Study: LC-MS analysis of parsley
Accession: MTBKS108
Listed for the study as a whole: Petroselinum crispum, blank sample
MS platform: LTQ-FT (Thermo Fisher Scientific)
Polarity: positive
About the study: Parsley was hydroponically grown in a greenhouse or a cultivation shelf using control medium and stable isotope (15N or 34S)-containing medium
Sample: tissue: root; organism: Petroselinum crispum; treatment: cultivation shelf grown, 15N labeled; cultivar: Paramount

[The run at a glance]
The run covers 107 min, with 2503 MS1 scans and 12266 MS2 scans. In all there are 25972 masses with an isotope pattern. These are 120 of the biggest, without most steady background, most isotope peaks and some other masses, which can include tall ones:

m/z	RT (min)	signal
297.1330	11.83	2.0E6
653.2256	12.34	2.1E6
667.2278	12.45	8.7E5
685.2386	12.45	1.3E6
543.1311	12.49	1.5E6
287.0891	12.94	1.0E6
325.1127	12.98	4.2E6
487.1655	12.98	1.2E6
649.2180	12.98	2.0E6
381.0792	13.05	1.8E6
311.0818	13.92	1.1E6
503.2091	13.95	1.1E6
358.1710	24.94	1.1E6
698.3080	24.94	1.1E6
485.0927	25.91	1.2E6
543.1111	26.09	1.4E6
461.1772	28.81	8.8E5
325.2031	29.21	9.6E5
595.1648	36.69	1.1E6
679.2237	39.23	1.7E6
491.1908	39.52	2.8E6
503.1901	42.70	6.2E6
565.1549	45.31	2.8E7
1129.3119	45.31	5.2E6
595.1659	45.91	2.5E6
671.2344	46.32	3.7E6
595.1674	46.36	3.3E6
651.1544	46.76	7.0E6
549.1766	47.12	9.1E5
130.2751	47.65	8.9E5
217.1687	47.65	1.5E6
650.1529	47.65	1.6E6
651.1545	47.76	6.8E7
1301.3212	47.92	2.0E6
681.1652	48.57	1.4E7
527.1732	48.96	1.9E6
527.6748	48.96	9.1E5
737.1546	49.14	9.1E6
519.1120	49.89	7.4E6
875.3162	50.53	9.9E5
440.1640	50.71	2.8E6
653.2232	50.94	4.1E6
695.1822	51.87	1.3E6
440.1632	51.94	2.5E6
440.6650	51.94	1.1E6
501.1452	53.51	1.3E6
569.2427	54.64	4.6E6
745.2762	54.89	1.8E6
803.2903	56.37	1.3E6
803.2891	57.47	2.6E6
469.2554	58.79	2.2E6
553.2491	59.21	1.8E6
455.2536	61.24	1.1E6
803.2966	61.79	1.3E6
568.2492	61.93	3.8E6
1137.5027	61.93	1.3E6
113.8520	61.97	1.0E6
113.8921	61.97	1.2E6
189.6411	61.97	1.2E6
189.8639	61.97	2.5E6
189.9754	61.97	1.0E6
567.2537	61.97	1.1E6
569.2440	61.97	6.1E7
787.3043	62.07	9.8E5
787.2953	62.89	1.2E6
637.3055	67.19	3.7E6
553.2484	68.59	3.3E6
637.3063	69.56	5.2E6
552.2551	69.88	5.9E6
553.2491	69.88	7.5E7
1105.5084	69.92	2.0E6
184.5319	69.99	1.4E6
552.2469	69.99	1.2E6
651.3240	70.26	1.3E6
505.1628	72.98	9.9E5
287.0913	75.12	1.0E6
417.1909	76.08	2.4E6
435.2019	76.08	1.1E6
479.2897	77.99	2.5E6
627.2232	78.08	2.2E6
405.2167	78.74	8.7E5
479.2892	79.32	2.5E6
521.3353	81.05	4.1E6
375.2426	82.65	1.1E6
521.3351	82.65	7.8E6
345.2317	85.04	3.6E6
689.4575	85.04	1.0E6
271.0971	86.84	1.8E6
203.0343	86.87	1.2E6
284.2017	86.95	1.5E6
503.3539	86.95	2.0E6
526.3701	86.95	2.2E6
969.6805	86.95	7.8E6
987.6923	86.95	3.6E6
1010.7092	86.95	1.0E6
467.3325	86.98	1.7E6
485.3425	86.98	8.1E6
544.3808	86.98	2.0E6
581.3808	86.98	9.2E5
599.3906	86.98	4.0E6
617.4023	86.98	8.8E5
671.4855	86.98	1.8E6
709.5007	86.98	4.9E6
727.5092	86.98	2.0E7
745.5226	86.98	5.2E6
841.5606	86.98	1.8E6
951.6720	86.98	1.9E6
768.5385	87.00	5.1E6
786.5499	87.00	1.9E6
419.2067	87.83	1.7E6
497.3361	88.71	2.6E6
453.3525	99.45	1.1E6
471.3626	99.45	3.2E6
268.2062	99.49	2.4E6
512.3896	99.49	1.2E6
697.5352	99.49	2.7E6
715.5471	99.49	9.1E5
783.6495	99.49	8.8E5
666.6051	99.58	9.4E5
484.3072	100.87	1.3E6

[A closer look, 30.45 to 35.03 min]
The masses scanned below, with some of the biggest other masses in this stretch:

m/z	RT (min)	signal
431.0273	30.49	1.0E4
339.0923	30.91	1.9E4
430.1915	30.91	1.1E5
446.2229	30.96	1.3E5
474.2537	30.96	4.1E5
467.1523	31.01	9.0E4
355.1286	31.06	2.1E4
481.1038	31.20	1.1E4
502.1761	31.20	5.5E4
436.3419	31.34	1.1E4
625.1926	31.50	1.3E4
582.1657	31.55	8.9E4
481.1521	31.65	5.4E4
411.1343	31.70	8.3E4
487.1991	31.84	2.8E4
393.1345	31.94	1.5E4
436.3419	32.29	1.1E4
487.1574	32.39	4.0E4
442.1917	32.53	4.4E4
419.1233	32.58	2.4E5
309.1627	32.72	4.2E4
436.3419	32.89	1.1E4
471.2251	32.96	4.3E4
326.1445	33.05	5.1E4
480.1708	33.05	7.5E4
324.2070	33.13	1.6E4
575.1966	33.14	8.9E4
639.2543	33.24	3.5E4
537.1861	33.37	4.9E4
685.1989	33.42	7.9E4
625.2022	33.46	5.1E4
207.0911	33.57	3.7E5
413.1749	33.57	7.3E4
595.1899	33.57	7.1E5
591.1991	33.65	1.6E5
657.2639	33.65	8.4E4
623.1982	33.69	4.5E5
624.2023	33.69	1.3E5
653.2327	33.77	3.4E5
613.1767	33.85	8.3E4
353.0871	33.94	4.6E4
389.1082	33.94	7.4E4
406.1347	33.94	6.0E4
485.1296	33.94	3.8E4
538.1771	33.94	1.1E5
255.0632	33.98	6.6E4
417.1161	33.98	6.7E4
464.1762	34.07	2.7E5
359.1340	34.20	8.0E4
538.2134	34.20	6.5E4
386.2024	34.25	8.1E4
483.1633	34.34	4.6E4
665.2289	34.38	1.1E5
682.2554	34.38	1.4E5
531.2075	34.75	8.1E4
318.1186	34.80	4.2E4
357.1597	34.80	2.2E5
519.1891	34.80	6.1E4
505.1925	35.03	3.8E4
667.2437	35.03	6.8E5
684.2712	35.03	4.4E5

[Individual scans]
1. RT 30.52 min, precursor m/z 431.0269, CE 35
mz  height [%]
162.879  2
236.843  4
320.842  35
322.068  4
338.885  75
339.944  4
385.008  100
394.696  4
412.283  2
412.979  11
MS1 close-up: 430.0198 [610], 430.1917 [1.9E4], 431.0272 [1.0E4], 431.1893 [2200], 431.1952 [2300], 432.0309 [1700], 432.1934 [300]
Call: Likely inorganic or metal-containing ion. Confidence 0.65.

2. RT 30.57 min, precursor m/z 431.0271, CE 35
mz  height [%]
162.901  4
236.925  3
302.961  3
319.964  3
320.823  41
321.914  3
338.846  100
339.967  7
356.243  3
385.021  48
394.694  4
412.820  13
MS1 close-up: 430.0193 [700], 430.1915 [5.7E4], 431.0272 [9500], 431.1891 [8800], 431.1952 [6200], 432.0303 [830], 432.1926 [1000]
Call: Likely inorganic or metal-containing ion. Confidence 0.65. The spectrum may be mixed.

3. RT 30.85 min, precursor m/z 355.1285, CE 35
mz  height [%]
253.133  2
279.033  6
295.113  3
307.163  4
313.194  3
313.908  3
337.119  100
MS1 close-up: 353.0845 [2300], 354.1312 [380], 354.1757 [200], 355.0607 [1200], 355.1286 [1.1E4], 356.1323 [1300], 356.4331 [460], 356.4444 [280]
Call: Losses from the precursor: H2O to 337.119. Tentative formulas, best first: C19H19N2O5+, score 0.78. Top candidate: [M+H]+ of C19H18N2O5.

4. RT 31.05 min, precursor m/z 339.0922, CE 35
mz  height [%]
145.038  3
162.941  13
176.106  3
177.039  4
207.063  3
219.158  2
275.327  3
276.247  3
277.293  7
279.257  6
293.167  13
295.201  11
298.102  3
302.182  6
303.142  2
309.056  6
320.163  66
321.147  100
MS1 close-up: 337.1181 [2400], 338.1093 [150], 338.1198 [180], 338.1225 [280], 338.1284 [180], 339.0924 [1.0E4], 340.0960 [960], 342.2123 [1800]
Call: Ion formula probably C12H19O11+. Much of the strong signal is not assigned to this ion.

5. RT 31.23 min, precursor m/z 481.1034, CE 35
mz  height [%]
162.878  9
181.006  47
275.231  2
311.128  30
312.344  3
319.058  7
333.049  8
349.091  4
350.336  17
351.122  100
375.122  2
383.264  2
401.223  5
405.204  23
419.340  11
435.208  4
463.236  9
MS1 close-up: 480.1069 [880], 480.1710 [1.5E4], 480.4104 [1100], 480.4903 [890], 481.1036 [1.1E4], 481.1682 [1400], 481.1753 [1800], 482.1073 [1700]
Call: Tentative formulas, best first: C22H22N2NaO7S+, score 0.17.

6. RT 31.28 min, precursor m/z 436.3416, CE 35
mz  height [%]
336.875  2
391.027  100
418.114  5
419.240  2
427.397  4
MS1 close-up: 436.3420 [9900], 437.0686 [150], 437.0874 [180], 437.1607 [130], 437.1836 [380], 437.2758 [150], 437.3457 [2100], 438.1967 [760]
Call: Ion formula probably C26H46NO4+. Much of the strong signal is not assigned to this ion.

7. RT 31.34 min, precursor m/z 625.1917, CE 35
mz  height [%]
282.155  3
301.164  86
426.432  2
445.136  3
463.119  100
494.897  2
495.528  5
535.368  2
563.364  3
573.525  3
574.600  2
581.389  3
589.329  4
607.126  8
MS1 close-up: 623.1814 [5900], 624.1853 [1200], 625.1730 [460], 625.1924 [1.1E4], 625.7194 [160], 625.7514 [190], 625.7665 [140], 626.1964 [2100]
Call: Tentative formulas, best first: C32H33O13+, score 0.60. Top candidate: [M+H]+ of C32H32O13.

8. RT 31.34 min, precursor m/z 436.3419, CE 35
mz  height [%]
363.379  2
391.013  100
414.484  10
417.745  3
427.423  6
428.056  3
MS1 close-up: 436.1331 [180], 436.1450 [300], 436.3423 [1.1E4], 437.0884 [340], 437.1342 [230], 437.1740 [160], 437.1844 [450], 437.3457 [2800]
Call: Ion formula probably C26H46NO4+. Much of the strong signal is not assigned to this ion.

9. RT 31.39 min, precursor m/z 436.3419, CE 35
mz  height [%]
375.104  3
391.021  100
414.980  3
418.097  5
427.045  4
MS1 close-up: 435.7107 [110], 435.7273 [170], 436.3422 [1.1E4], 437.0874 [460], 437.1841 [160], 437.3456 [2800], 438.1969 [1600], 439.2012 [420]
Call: Ion formula probably C26H46NO4+. Much of the strong signal is not assigned to this ion.

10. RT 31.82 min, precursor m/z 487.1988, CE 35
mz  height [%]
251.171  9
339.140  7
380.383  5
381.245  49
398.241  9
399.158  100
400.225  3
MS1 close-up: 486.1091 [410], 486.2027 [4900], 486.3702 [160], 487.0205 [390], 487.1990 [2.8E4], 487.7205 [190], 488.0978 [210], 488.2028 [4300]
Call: Tentative formulas, best first: C25H32FN4OS2+, score 0.15.

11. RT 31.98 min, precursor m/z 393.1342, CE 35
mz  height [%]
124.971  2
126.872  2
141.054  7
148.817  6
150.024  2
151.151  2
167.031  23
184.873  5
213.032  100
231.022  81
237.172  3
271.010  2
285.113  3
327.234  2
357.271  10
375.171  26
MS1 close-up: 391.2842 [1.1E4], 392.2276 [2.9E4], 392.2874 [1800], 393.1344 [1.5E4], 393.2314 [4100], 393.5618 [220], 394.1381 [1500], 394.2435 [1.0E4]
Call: Unassigned.

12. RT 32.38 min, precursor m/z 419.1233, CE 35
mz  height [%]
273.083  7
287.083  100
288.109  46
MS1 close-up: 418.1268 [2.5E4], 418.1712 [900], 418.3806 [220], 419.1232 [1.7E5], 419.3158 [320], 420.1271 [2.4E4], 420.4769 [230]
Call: Tentative formulas, best first: C15H23N4O8S+, score 0.15.

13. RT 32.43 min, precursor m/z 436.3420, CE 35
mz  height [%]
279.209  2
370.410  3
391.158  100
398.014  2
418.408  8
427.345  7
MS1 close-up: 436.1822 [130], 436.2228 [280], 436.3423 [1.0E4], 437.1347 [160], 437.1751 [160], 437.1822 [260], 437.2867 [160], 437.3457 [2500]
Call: Ion formula probably C26H46NO4+. Much of the strong signal is not assigned to this ion.

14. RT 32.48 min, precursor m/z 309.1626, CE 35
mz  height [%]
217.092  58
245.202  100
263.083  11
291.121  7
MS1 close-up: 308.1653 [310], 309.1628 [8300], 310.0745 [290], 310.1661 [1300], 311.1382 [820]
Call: Tentative formulas, best first: C16H25N2O2S+, score 0.51. Top candidate: [M+H]+ of C16H24N2O2S.

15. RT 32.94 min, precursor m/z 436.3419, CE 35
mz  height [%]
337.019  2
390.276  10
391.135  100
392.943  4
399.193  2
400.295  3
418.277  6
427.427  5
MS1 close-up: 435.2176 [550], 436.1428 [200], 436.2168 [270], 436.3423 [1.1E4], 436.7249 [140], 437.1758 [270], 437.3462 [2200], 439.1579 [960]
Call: Ion formula probably C26H46NO4+. Much of the strong signal is not assigned to this ion.

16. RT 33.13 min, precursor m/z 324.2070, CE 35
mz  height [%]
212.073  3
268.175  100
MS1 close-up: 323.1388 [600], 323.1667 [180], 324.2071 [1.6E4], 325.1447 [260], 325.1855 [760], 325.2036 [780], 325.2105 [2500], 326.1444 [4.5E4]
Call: Ion formula probably C20H26N3O+. A better scan would help confirm this. Much of the strong signal is not assigned to this ion.

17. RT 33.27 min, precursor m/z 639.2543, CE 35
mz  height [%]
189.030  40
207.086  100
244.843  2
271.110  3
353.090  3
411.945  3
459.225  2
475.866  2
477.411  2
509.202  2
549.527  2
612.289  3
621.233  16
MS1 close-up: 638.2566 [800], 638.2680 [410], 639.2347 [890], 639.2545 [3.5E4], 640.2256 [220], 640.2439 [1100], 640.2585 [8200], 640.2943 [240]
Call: Tentative formulas, best first: C33H39N2O11+, score 0.22.

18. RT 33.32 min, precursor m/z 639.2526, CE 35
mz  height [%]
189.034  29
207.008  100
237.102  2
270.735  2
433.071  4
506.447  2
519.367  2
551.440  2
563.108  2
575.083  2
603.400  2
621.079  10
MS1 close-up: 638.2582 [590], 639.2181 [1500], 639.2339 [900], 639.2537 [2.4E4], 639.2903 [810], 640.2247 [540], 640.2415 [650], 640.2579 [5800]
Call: Tentative formulas, best first: C25H43N4O13S+, score 0.22.

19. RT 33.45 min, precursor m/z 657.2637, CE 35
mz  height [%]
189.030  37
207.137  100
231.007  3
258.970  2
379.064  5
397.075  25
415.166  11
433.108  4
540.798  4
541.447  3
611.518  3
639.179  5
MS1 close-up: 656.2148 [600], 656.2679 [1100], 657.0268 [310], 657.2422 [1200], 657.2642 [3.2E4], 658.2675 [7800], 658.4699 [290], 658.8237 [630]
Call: Tentative formulas, best first: C25H45N4O14S+, score 0.24.

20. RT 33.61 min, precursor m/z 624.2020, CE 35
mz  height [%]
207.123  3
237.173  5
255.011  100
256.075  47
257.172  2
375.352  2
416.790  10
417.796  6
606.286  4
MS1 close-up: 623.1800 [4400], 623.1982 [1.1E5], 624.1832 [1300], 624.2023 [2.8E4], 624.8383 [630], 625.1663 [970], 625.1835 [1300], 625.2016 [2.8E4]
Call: No annotation.

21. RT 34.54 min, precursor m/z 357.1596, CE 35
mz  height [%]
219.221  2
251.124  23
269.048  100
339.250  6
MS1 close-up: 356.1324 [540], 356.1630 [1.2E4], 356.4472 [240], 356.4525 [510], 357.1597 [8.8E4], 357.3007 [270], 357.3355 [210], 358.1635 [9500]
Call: Tentative formulas, best first: C20H22FN2O3+, score 0.11.

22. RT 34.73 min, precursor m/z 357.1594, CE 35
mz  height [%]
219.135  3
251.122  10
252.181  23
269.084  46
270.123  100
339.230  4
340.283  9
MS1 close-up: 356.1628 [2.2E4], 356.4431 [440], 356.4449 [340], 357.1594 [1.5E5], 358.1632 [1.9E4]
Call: Tentative formulas, best first: C15H25N4O4S+, score 0.08.

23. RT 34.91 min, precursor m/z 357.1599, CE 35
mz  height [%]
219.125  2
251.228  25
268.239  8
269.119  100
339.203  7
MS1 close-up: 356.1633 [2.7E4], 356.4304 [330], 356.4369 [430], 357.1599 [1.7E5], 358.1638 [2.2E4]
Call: Tentative formulas, best first: C23H21N2O2+, score 0.46.

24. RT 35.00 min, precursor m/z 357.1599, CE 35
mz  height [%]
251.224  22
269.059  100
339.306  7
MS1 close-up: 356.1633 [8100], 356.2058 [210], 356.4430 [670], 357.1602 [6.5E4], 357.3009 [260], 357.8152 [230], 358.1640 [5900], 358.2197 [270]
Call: Tentative formulas, best first: C23H21N2O2+, score 0.28.

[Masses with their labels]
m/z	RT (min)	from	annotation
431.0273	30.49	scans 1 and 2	probably an inorganic or metal-containing ion
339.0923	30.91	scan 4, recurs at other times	tentatively C12H19O11+ (the spectrum may be mixed) (perhaps background, or a peak's tail)
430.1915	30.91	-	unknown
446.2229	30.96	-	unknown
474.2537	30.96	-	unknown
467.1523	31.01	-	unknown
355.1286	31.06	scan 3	unknown
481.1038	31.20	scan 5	unknown
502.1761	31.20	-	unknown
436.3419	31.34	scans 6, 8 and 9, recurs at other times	tentatively C26H46NO4+ (the spectrum may be mixed) (perhaps background, or a peak's tail)
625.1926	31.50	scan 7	unknown
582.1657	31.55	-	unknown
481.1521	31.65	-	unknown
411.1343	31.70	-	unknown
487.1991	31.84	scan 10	unknown
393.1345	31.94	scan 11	unknown
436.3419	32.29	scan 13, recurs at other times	tentatively C26H46NO4+ (the spectrum may be mixed) (perhaps background, or a peak's tail)
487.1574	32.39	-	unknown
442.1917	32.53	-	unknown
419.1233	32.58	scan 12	unknown
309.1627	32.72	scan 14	unknown
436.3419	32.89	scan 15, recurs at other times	tentatively C26H46NO4+ (the spectrum may be mixed) (perhaps background, or a peak's tail)
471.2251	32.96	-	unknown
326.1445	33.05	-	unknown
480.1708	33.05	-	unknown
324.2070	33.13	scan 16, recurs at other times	tentatively C20H26N3O+ (the spectrum may be mixed) (perhaps background, or a peak's tail)
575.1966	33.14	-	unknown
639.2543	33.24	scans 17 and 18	unknown
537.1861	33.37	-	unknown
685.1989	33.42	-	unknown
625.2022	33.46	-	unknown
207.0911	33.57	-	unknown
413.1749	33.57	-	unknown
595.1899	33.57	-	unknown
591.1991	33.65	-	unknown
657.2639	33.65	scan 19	unknown
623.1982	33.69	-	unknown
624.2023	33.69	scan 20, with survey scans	probably an isotope peak of 623.1982
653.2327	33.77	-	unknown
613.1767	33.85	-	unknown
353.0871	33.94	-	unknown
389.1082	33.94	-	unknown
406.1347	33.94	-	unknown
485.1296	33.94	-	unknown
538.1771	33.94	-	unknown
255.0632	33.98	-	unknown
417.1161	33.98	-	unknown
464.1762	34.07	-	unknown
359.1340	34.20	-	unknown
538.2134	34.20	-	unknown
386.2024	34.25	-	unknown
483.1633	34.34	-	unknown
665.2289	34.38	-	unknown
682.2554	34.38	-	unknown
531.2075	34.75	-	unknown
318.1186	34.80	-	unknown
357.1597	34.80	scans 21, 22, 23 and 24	unknown
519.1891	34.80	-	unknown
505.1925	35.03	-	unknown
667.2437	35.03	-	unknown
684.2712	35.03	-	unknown